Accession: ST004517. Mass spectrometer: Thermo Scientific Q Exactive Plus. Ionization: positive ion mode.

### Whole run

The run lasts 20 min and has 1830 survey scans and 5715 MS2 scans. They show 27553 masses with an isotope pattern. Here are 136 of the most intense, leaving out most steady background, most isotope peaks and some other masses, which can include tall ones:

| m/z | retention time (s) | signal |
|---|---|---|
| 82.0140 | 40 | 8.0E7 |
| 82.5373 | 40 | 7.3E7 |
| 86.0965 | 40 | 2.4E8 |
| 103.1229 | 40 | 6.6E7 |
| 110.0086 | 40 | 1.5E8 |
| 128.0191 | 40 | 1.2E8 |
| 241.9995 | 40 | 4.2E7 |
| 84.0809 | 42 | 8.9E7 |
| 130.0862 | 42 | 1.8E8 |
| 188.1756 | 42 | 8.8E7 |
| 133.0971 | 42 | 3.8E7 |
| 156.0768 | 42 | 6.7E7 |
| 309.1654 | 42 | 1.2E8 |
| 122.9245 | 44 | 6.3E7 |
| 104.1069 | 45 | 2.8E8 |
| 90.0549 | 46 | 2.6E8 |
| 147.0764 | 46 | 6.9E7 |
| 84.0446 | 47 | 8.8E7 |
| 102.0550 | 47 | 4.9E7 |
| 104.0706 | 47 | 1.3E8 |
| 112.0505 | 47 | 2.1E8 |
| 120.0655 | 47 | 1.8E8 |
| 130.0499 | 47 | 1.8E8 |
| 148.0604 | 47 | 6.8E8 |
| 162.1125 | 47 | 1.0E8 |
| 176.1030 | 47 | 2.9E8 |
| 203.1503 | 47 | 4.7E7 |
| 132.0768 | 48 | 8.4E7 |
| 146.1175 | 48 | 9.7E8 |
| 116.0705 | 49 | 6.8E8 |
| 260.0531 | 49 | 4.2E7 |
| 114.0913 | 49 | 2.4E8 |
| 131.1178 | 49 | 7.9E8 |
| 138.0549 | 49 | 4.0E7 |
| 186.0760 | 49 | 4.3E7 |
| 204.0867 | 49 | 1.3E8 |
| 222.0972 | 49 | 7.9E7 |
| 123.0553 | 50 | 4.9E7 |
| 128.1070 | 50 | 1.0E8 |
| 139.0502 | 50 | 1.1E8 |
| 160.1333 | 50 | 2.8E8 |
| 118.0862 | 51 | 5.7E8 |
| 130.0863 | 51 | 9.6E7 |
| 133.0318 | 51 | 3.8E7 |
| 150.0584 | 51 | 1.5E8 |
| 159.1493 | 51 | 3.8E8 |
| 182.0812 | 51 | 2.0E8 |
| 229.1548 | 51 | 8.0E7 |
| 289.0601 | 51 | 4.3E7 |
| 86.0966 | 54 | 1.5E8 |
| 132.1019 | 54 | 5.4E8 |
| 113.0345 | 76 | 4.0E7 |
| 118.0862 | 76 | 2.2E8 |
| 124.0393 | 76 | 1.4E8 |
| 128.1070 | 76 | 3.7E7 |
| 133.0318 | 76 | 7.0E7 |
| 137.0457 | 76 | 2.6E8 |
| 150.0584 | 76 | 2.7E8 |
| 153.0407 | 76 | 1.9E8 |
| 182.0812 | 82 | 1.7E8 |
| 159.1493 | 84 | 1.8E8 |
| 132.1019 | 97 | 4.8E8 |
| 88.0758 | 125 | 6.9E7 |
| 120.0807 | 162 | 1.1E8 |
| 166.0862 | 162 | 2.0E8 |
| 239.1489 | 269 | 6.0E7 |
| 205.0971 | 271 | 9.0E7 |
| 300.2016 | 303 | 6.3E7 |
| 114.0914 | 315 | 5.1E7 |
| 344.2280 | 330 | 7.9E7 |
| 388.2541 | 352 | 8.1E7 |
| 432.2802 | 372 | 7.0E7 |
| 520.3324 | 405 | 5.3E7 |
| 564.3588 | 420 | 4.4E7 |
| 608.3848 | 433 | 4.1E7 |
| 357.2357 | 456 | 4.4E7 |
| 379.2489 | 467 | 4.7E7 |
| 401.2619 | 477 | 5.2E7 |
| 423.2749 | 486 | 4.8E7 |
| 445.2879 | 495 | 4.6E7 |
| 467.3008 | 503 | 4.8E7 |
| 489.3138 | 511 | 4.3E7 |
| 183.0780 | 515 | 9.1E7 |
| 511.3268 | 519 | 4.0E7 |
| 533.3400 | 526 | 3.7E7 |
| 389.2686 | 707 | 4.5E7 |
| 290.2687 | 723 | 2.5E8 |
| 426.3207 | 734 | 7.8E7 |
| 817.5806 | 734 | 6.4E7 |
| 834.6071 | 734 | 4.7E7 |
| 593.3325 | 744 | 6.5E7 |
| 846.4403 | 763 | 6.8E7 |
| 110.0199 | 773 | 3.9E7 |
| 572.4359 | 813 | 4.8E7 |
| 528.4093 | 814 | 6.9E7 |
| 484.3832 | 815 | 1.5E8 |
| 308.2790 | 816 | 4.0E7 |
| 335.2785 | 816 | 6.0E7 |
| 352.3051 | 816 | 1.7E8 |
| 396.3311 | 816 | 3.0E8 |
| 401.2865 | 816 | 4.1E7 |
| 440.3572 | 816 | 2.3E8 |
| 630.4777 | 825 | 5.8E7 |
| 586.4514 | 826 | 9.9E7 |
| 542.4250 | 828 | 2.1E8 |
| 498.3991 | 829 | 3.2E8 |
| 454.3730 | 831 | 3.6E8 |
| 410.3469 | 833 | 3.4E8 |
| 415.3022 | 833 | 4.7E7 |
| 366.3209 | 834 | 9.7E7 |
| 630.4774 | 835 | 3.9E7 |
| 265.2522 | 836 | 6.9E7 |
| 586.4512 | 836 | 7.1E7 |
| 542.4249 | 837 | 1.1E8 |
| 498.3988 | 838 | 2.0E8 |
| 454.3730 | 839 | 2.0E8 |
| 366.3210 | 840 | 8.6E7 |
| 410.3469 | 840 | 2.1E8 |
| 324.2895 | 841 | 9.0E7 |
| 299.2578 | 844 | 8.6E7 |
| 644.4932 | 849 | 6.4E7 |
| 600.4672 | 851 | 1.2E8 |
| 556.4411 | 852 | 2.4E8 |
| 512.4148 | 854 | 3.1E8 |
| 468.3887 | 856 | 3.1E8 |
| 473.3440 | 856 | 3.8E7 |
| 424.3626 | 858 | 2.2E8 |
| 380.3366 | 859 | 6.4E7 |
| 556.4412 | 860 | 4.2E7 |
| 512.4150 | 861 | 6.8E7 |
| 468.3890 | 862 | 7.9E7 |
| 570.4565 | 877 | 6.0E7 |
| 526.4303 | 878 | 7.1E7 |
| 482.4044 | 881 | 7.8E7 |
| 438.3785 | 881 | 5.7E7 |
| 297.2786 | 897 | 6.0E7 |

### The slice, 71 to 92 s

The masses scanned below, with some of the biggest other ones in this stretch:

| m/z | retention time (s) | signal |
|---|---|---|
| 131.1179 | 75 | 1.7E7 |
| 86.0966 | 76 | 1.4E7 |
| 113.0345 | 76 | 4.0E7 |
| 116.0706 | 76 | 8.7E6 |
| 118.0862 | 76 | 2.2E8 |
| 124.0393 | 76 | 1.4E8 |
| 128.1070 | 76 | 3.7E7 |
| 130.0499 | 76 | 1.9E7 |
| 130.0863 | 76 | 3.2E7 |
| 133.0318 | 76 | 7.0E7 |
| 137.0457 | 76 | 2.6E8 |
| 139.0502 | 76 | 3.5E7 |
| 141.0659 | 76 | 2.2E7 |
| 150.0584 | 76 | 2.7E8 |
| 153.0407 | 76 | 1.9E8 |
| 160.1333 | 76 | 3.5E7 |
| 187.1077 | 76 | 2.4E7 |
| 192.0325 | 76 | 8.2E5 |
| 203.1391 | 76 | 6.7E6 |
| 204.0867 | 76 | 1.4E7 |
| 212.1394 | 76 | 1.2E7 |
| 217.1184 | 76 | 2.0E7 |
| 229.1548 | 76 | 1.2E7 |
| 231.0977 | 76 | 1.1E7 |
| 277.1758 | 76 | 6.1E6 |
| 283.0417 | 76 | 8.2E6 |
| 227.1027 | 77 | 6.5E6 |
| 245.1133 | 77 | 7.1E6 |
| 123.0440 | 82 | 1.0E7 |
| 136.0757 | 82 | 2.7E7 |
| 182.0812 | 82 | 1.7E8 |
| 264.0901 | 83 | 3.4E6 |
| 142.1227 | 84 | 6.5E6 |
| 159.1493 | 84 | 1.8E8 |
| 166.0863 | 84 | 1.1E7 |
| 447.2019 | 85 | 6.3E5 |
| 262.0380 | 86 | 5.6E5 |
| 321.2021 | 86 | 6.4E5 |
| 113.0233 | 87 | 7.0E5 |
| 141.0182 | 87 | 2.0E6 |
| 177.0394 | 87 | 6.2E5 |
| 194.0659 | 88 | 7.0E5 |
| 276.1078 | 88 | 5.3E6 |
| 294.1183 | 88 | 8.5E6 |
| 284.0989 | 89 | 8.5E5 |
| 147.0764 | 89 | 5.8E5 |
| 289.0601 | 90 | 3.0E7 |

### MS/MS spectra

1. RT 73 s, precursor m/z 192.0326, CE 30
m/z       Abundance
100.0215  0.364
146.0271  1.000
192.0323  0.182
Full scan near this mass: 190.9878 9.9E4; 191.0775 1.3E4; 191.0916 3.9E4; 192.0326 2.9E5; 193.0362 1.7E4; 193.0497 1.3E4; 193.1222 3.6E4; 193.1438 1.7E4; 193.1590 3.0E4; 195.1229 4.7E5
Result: The ion is C6H10NO4S+. Confidence 0.99. Likely class: Carboxylic acids and derivatives.
Structure candidates for C6H9NO4S [M+H]+, most likely first: 2-methyl-1,3-thiazolidine-2,4-dicarboxylic acid, CC1(C(=O)O)NC(C(=O)O)CS1 (0.13); something else (0.87)
Fragment ions: 192.0323 precursor; 146.0271 C5H8NO2S+ (CH2O2 lost); 100.0215 C4H6NS+ (C2H4O4 lost)

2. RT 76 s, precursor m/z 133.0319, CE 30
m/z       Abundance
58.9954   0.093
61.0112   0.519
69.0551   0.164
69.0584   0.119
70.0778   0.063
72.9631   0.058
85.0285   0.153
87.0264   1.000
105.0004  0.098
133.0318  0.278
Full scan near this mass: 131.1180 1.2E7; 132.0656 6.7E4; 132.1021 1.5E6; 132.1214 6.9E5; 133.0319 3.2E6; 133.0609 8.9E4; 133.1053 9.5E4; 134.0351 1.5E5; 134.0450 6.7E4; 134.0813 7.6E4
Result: The ion is C5H9O2S+. Confidence 1.00.
Fragment ions: 133.0318 precursor; 105.0004 C3H5O2S+ (C2H4 lost); 87.0264 C4H7S+ (CH2O2 lost); 85.0285 C4H5O2+ (CH4S lost); 61.0112 C2H5S+ (C3H4O2 lost); 58.9954 C2H3S+ (C3H6O2 lost)

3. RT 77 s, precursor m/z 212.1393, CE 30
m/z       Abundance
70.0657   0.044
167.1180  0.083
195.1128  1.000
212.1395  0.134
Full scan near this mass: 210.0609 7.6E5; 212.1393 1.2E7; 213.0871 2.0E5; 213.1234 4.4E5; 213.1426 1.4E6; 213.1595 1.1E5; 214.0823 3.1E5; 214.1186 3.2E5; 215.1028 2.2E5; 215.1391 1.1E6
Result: The ion is C10H18N3O2+. Confidence 0.99. Likely class: Carboxylic acids and derivatives.
Structure candidates, most likely first: O=C1C2CCCN2C(=O)C2CCCN12 as [M+NH4]+ (0.17); NCCCC1NC(=O)C2CCCN2C1=O as [M+H]+ (0.04); something else (0.79)
Fragment ions: 212.1395 precursor; 195.1128 C10H15N2O2+ (NH3 lost); 167.1180 C9H15N2O+ (CH3NO lost); 70.0657 C4H8N+

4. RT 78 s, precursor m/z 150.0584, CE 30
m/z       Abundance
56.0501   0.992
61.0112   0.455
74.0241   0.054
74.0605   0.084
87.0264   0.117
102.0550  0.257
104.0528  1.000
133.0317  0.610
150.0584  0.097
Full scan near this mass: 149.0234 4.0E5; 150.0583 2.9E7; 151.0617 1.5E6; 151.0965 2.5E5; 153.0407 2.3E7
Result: Neutral formula C5H11NO2S ([M+H]+); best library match Methionine, SMILES CSCCC(N)C(=O)O. (Organic acids and derivatives / Carboxylic acids and derivatives).
Fragment ions: 150.0584 precursor; 133.0317 C5H9O2S+ (NH3 lost); 104.0528 C4H10NS+ (CH2O2 lost); 102.0550 C4H8NO2+ (CH4S lost); 87.0264 C4H7S+ (CH5NO2 lost); 74.0605 C3H8NO+ (C2H4OS lost); 74.0241 C2H4NO2+ (C3H8S lost); 61.0112 C2H5S+ (C3H7NO2 lost); 56.0501 C3H6N+ (C2H6O2S lost)

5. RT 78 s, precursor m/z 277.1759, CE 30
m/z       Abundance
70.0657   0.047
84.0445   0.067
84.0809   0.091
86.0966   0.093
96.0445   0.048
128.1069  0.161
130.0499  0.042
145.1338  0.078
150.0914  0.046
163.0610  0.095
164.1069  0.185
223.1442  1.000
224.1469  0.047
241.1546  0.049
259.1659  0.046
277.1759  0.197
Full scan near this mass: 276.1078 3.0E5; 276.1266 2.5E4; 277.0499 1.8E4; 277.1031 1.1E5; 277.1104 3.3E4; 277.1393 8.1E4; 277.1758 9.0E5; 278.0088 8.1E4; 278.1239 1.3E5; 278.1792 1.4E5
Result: C12H25N2O5+; most likely C12H24N2O5 as [M+H]+. No structure assigned. Confidence 0.97. Likely class: Organooxygen compounds.
Structure candidates for C12H24N2O5 [M+H]+, most likely first: CC(=O)NCCCCCNCC(=O)C(O)C(O)CO (in silico) (0.15); CC(=O)NCCCCCNCC1(O)OCC(O)C1O (in silico) (0.05); something else (0.80)
Fragment ions: 277.1759 precursor; 259.1659 C12H23N2O4+ (H2O lost); 241.1546 C12H21N2O3+ (2 H2O lost); 223.1442 C12H19N2O2+ (3 H2O lost); 164.1069 C10H14NO+; 163.0610 C6H11O5+; 150.0914 C9H12NO+; 145.1338 C7H17N2O+; 130.0499 C5H8NO3+; 128.1069 C7H14NO+; 96.0445 C5H6NO+; 86.0966 C5H12N+; 84.0809 C5H10N+; 84.0445 C4H6NO+; 70.0657 C4H8N+

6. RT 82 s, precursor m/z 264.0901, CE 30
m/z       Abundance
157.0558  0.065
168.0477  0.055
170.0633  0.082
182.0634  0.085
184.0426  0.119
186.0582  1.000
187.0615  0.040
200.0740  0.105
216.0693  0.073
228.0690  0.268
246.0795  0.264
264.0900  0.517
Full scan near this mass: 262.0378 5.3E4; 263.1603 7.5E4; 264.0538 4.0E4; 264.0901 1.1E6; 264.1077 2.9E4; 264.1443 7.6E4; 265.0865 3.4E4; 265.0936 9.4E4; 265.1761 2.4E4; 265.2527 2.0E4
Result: C10H18NO5S+; most likely C10H17NO5S as [M+H]+. No structure assigned. Confidence 0.99. Likely class: Azoles.
Fragment ions: 264.0900 precursor; 246.0795 C10H16NO4S+ (H2O lost); 228.0690 C10H14NO3S+ (2 H2O lost); 216.0693 C9H14NO3S+ (CH4O2 lost); 200.0740 C9H14NO2S+ (CH2O2 + H2O lost); 186.0582 C8H12NO2S+ (C2H6O3 lost); 184.0426 C8H10NO2S+; 182.0634 C9H12NOS+; 170.0633 C8H12NOS+ (C2H6O4 lost); 168.0477 C8H10NOS+

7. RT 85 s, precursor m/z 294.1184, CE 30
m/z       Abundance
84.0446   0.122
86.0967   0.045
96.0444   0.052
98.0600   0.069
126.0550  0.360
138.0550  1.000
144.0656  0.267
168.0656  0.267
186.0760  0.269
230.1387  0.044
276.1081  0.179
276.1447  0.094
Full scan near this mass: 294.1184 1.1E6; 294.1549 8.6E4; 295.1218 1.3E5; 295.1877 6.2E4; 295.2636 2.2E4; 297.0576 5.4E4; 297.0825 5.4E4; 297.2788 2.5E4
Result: Neutral formula C11H19NO8 ([M+H]+); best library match N-Acetylmuramic Acid, SMILES CC(=O)NC1C(O)OC(CO)C(O)C1OC(C)C(=O)O. Class: Organooxygen compounds.
Fragment ions: 276.1081 C11H18NO7+ (H2O lost); 186.0760 C8H12NO4+; 168.0656 C8H10NO3+; 144.0656 C6H10NO3+; 138.0550 C7H8NO2+; 126.0550 C6H8NO2+; 98.0600 C5H8NO+; 96.0444 C5H6NO+; 84.0446 C4H6NO+

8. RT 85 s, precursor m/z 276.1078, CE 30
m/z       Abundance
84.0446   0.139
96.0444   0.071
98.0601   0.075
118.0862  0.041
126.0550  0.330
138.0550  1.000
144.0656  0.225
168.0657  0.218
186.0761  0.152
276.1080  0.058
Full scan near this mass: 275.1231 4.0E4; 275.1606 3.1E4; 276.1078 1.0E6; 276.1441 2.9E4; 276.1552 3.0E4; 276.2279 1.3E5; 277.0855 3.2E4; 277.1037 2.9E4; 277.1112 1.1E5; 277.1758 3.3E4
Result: Elutes with scan 7, and the two masses fit one molecule, C11H19NO8, as [M+H]+ there and [M+H-H2O]+ here. The ion is then C11H18NO7+.
Fragment ions: 276.1080 precursor; 186.0761 C8H12NO4+ (C3H6O3 lost); 168.0657 C8H10NO3+; 144.0656 C6H10NO3+; 138.0550 C7H8NO2+; 126.0550 C6H8NO2+; 118.0862 C5H12NO2+; 98.0601 C5H8NO+; 96.0444 C5H6NO+; 84.0446 C4H6NO+

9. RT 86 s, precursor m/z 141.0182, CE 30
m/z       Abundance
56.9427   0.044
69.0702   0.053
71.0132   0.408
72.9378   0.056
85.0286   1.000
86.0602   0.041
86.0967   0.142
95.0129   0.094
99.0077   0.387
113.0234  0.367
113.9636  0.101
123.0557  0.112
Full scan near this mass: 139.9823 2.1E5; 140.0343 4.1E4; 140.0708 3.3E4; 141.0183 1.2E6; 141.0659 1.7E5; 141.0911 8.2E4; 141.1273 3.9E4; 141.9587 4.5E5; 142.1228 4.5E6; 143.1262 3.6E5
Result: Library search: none. No formula scored well. Neutral losses: CO to 113.0234, C2H2O to 99.0077. By mass alone: 113.0234 C5H5O3+, 99.0077 C4H3O3+, 95.0129 C5H3O2+, 85.0286 C4H5O2+, 71.0132 C3H3O2+.

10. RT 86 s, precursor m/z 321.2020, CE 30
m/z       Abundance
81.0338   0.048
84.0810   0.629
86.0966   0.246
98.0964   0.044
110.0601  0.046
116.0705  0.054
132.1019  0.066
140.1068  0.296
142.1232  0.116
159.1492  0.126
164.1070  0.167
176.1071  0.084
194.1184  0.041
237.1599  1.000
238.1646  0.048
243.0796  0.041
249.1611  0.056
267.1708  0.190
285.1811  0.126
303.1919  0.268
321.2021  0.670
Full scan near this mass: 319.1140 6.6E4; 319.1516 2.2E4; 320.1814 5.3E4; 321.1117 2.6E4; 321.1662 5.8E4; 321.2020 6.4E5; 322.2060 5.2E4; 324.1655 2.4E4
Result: C14H29N2O6+; most likely C14H28N2O6 as [M+H]+. No structure assigned. Confidence 0.97.
Structure candidates for C14H28N2O6 [M+H]+, most likely first: CCC(=O)NCCCCCNCC(=O)C(O)C(O)C(O)CO (in silico) (0.20); something else (0.80)
Fragment ions: 321.2021 precursor; 303.1919 C14H27N2O5+ (H2O lost); 285.1811 C14H25N2O4+ (2 H2O lost); 267.1708 C14H23N2O3+ (3 H2O lost); 237.1599 C13H21N2O2+; 194.1184 C11H16NO2+; 176.1071 C11H14NO+; 164.1070 C10H14NO+; 159.1492 C8H19N2O+; 142.1232 C8H16NO+; 140.1068 C8H14NO+; 132.1019 C6H14NO2+; 116.0705 C5H10NO2+; 110.0601 C6H8NO+; 98.0964 C6H12N+; 86.0966 C5H12N+; 84.0810 C5H10N+; 81.0338 C5H5O+

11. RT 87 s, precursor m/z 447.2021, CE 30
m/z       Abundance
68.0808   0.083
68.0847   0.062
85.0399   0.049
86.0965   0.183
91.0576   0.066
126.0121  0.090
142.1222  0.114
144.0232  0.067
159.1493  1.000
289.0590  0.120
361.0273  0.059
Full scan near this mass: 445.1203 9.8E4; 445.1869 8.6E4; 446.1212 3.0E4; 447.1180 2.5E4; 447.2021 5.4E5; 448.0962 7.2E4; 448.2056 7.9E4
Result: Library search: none. Candidate ion formulas, none certain: C23H29F2N4OS+ 0.20. By mass alone: 159.1493 C8H19N2O+, 86.0965 C5H12N+.

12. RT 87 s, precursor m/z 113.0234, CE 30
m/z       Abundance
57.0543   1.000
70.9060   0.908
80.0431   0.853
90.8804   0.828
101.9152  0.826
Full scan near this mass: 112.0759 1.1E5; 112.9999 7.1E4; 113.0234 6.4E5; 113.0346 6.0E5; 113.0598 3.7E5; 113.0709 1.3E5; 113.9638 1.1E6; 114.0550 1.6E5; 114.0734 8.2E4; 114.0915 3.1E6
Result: Best ion formula, uncertain: C5H5O3+. Some main peaks are unassigned, so the spectrum may be mixed. The spectrum may be mixed.

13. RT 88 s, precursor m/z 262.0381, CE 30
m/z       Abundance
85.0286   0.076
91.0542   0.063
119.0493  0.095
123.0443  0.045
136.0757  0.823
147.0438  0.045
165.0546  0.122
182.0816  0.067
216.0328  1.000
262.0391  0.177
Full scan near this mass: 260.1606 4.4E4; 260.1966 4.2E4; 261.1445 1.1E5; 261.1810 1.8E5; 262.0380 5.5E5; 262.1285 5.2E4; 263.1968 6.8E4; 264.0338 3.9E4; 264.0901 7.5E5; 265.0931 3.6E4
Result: Likely tyrosine O-sulfate, NC(Cc1ccc(OS(=O)(=O)O)cc1)C(=O)O (C9H11NO6S, [M+H]+). Confidence 0.77. Likely class: Carboxylic acids and derivatives.
Structure candidates for C9H11NO6S [M+H]+, most likely first: tyrosine O-sulfate, NC(Cc1ccc(OS(=O)(=O)O)cc1)C(=O)O (0.77); something else (0.23)
Fragment ions: 262.0391 precursor; 216.0328 C8H10NO4S+ (CH2O2 lost); 182.0816 C9H12NO3+ from *Oc1ccc(CC(N)C(=O)O)cc1; 165.0546 C9H9O3+ (H3NO3S lost); 136.0757 C8H10NO+ tyrosine immonium; 123.0443 C7H7O2+; 119.0493 C8H7O+; 91.0542 C7H7+ benzyl/tropylium; 85.0286 C4H5O2+

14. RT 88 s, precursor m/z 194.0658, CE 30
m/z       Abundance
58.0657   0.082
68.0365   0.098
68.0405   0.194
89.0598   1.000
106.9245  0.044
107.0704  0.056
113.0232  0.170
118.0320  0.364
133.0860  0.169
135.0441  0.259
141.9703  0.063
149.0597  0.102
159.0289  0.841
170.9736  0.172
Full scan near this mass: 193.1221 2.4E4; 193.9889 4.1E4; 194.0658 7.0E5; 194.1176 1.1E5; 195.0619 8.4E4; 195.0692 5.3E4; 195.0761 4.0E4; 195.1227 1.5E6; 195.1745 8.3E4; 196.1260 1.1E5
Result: Best ion formula, uncertain: C6H12NO6+. Confidence 0.70.
Fragment ions: 159.0289 C6H7O5+ (H2O + NH3 lost); 113.0232 C5H5O3+; 107.0704 C4H11O3+ (C2HNO3 lost); 89.0598 C4H9O2+; 58.0657 C3H8N+

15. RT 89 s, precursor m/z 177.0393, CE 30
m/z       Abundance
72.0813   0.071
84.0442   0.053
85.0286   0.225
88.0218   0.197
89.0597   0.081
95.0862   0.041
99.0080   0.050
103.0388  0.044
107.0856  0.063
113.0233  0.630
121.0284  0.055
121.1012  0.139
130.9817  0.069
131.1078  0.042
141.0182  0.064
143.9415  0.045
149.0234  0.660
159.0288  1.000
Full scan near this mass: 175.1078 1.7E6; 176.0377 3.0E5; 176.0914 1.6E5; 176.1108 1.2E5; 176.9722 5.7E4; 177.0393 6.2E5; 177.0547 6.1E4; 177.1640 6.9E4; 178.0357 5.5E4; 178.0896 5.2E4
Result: C6H9O6+; most likely C6H8O6 as [M+H]+. No structure assigned. Confidence 0.81.
Structure candidates for C6H8O6 [M+H]+, most likely first: Ascorbic acid, O=C1OC(C(O)CO)C(O)=C1O (0.13); O=CC1OC(=O)C(O)C(O)C1O (0.11); Glucuronolactone, O=CC(O)C1OC(=O)C(O)C1O (0.07); something else (0.69)
Fragment ions: 159.0288 C6H7O5+ (H2O lost); 141.0182 C6H5O4+ (2 H2O lost); 113.0233 C5H5O3+ (CH2O2 + H2O lost); 103.0388 C4H7O3+ (C2H2O3 lost); 99.0080 C4H3O3+ (C2H6O3 lost); 89.0597 C4H9O2+ (C2O4 lost); 85.0286 C4H5O2+ (C2H4O4 lost)

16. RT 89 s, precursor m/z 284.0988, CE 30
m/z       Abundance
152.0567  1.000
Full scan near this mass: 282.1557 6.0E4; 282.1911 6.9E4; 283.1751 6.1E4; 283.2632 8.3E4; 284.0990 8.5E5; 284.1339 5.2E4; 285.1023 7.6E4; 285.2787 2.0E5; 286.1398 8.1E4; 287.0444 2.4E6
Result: C10H14N5O5+; most likely C10H13N5O5 as [M+H]+. No structure assigned. Confidence 0.98. Likely class: Purine nucleosides.
Structure candidates for C10H13N5O5 [M+H]+, most likely first: Guanosine, Nc1nc2c(ncn2C2OC(CO)C(O)C2O)c(=O)[nH]1 (0.43); something else (0.57)
Fragment ions: 152.0567 C5H6N5O+

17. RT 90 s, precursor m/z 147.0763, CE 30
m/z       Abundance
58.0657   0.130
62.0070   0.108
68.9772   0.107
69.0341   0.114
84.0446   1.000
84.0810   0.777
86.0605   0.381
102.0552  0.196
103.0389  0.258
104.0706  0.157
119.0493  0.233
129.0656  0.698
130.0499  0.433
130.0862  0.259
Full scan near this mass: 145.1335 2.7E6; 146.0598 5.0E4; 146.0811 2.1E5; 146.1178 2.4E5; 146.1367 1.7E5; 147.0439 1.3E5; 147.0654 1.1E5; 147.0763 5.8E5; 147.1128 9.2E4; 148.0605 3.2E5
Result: C5H11N2O3+; most likely C5H10N2O3 as [M+H]+. No structure assigned. Confidence 0.92. Likely class: Carboxylic acids and derivatives.
Structure candidates for C5H10N2O3 [M+H]+, most likely first: beta-Ureidoisobutyric acid, CC(CNC(N)=O)C(=O)O (0.24); Glutamine, NC(=O)CCC(N)C(=O)O (0.17); something else (0.59)
Fragment ions: 130.0499 C5H8NO3+ (NH3 lost); 129.0656 C5H9N2O2+ (H2O lost); 104.0706 C4H10NO2+ (HNCO lost); 103.0389 C4H7O3+ (CH4N2 lost); 102.0552 C4H8NO2+ (CH3NO lost); 86.0605 C4H8NO+ (CH3NO2 lost); 84.0446 C4H6NO+ (CH5NO2 lost); 69.0341 C4H5O+ (CH6N2O2 lost); 58.0657 C3H8N+ (C2H3NO3 lost)

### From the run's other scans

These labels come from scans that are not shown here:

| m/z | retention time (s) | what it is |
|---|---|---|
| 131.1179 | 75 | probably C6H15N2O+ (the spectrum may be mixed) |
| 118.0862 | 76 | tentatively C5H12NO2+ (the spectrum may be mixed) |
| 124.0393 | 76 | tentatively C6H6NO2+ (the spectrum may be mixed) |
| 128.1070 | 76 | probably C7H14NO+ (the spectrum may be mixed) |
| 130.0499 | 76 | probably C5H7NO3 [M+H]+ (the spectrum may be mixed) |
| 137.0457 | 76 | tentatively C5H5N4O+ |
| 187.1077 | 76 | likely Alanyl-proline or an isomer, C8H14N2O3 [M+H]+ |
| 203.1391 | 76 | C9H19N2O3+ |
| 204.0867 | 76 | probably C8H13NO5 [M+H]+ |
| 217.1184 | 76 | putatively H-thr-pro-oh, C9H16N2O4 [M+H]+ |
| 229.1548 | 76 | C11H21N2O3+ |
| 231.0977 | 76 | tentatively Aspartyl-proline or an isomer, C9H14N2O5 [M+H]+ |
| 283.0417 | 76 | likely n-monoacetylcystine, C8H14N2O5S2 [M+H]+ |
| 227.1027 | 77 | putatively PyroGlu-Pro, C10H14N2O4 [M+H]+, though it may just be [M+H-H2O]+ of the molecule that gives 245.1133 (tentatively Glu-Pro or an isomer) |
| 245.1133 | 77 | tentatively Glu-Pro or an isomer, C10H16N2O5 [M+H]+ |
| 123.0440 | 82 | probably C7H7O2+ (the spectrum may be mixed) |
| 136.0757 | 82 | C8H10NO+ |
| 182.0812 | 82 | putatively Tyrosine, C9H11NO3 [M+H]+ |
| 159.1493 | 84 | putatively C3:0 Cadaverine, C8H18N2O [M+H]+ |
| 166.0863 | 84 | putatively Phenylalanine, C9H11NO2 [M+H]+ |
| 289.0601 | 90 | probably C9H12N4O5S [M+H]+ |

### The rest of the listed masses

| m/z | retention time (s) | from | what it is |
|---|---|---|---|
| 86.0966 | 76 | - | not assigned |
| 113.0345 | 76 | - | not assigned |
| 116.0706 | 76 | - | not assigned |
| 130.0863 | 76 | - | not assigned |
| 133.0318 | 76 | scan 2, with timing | probably [M+H-NH3]+ of the molecule that gives 150.0584 (putatively Methionine) |
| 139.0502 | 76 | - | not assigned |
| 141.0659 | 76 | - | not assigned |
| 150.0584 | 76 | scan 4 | putatively Methionine, C5H11NO2S [M+H]+ |
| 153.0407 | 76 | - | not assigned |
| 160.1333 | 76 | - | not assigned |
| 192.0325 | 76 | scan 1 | C6H10NO4S+ |
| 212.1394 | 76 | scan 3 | C10H18N3O2+ |
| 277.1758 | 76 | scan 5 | probably C12H24N2O5 [M+H]+ |
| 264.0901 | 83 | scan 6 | probably C10H17NO5S [M+H]+ |
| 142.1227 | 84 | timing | probably [M+H-NH3]+ of the molecule that gives 159.1493 (putatively C3:0 Cadaverine) |
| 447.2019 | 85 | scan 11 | not assigned |
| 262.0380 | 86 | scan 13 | likely tyrosine O-sulfate, C9H11NO6S [M+H]+ |
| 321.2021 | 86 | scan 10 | probably C14H28N2O6 [M+H]+ |
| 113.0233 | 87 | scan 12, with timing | C5H5O3+, probably an in-source fragment of the molecule that gives 177.0394 (C6H8O6) |
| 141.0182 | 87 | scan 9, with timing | probably [M+H-2H2O]+ of the molecule that gives 177.0394 (C6H8O6) |
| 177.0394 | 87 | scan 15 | probably C6H8O6 [M+H]+ |
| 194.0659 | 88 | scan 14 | tentatively C6H12NO6+ |
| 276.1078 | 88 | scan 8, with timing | probably [M+H-H2O]+ of the molecule that gives 294.1183 (putatively N-Acetylmuramic Acid) |
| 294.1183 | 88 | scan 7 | putatively N-Acetylmuramic Acid, C11H19NO8 [M+H]+ |
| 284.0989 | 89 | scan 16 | probably C10H13N5O5 [M+H]+ |
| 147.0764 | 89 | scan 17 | probably C5H10N2O3 [M+H]+ |

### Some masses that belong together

- At 76 s, 2 masses probably come from one molecule, putatively Methionine (C5H11NO2S): 150.0584 [M+H]+ and 133.0318 [M+H-NH3]+.
- At 84 s, 2 masses probably come from one molecule, putatively C3:0 Cadaverine (C8H18N2O): 159.1493 [M+H]+ and 142.1227 [M+H-NH3]+.
- At 87 s, 3 masses probably come from one molecule, C6H8O6: 177.0394 [M+H]+, 141.0182 [M+H-2H2O]+ and 113.0233 fragment.
- At 88 s, 2 masses probably come from one molecule, putatively N-Acetylmuramic Acid (C11H19NO8): 294.1183 [M+H]+ and 276.1078 [M+H-H2O]+.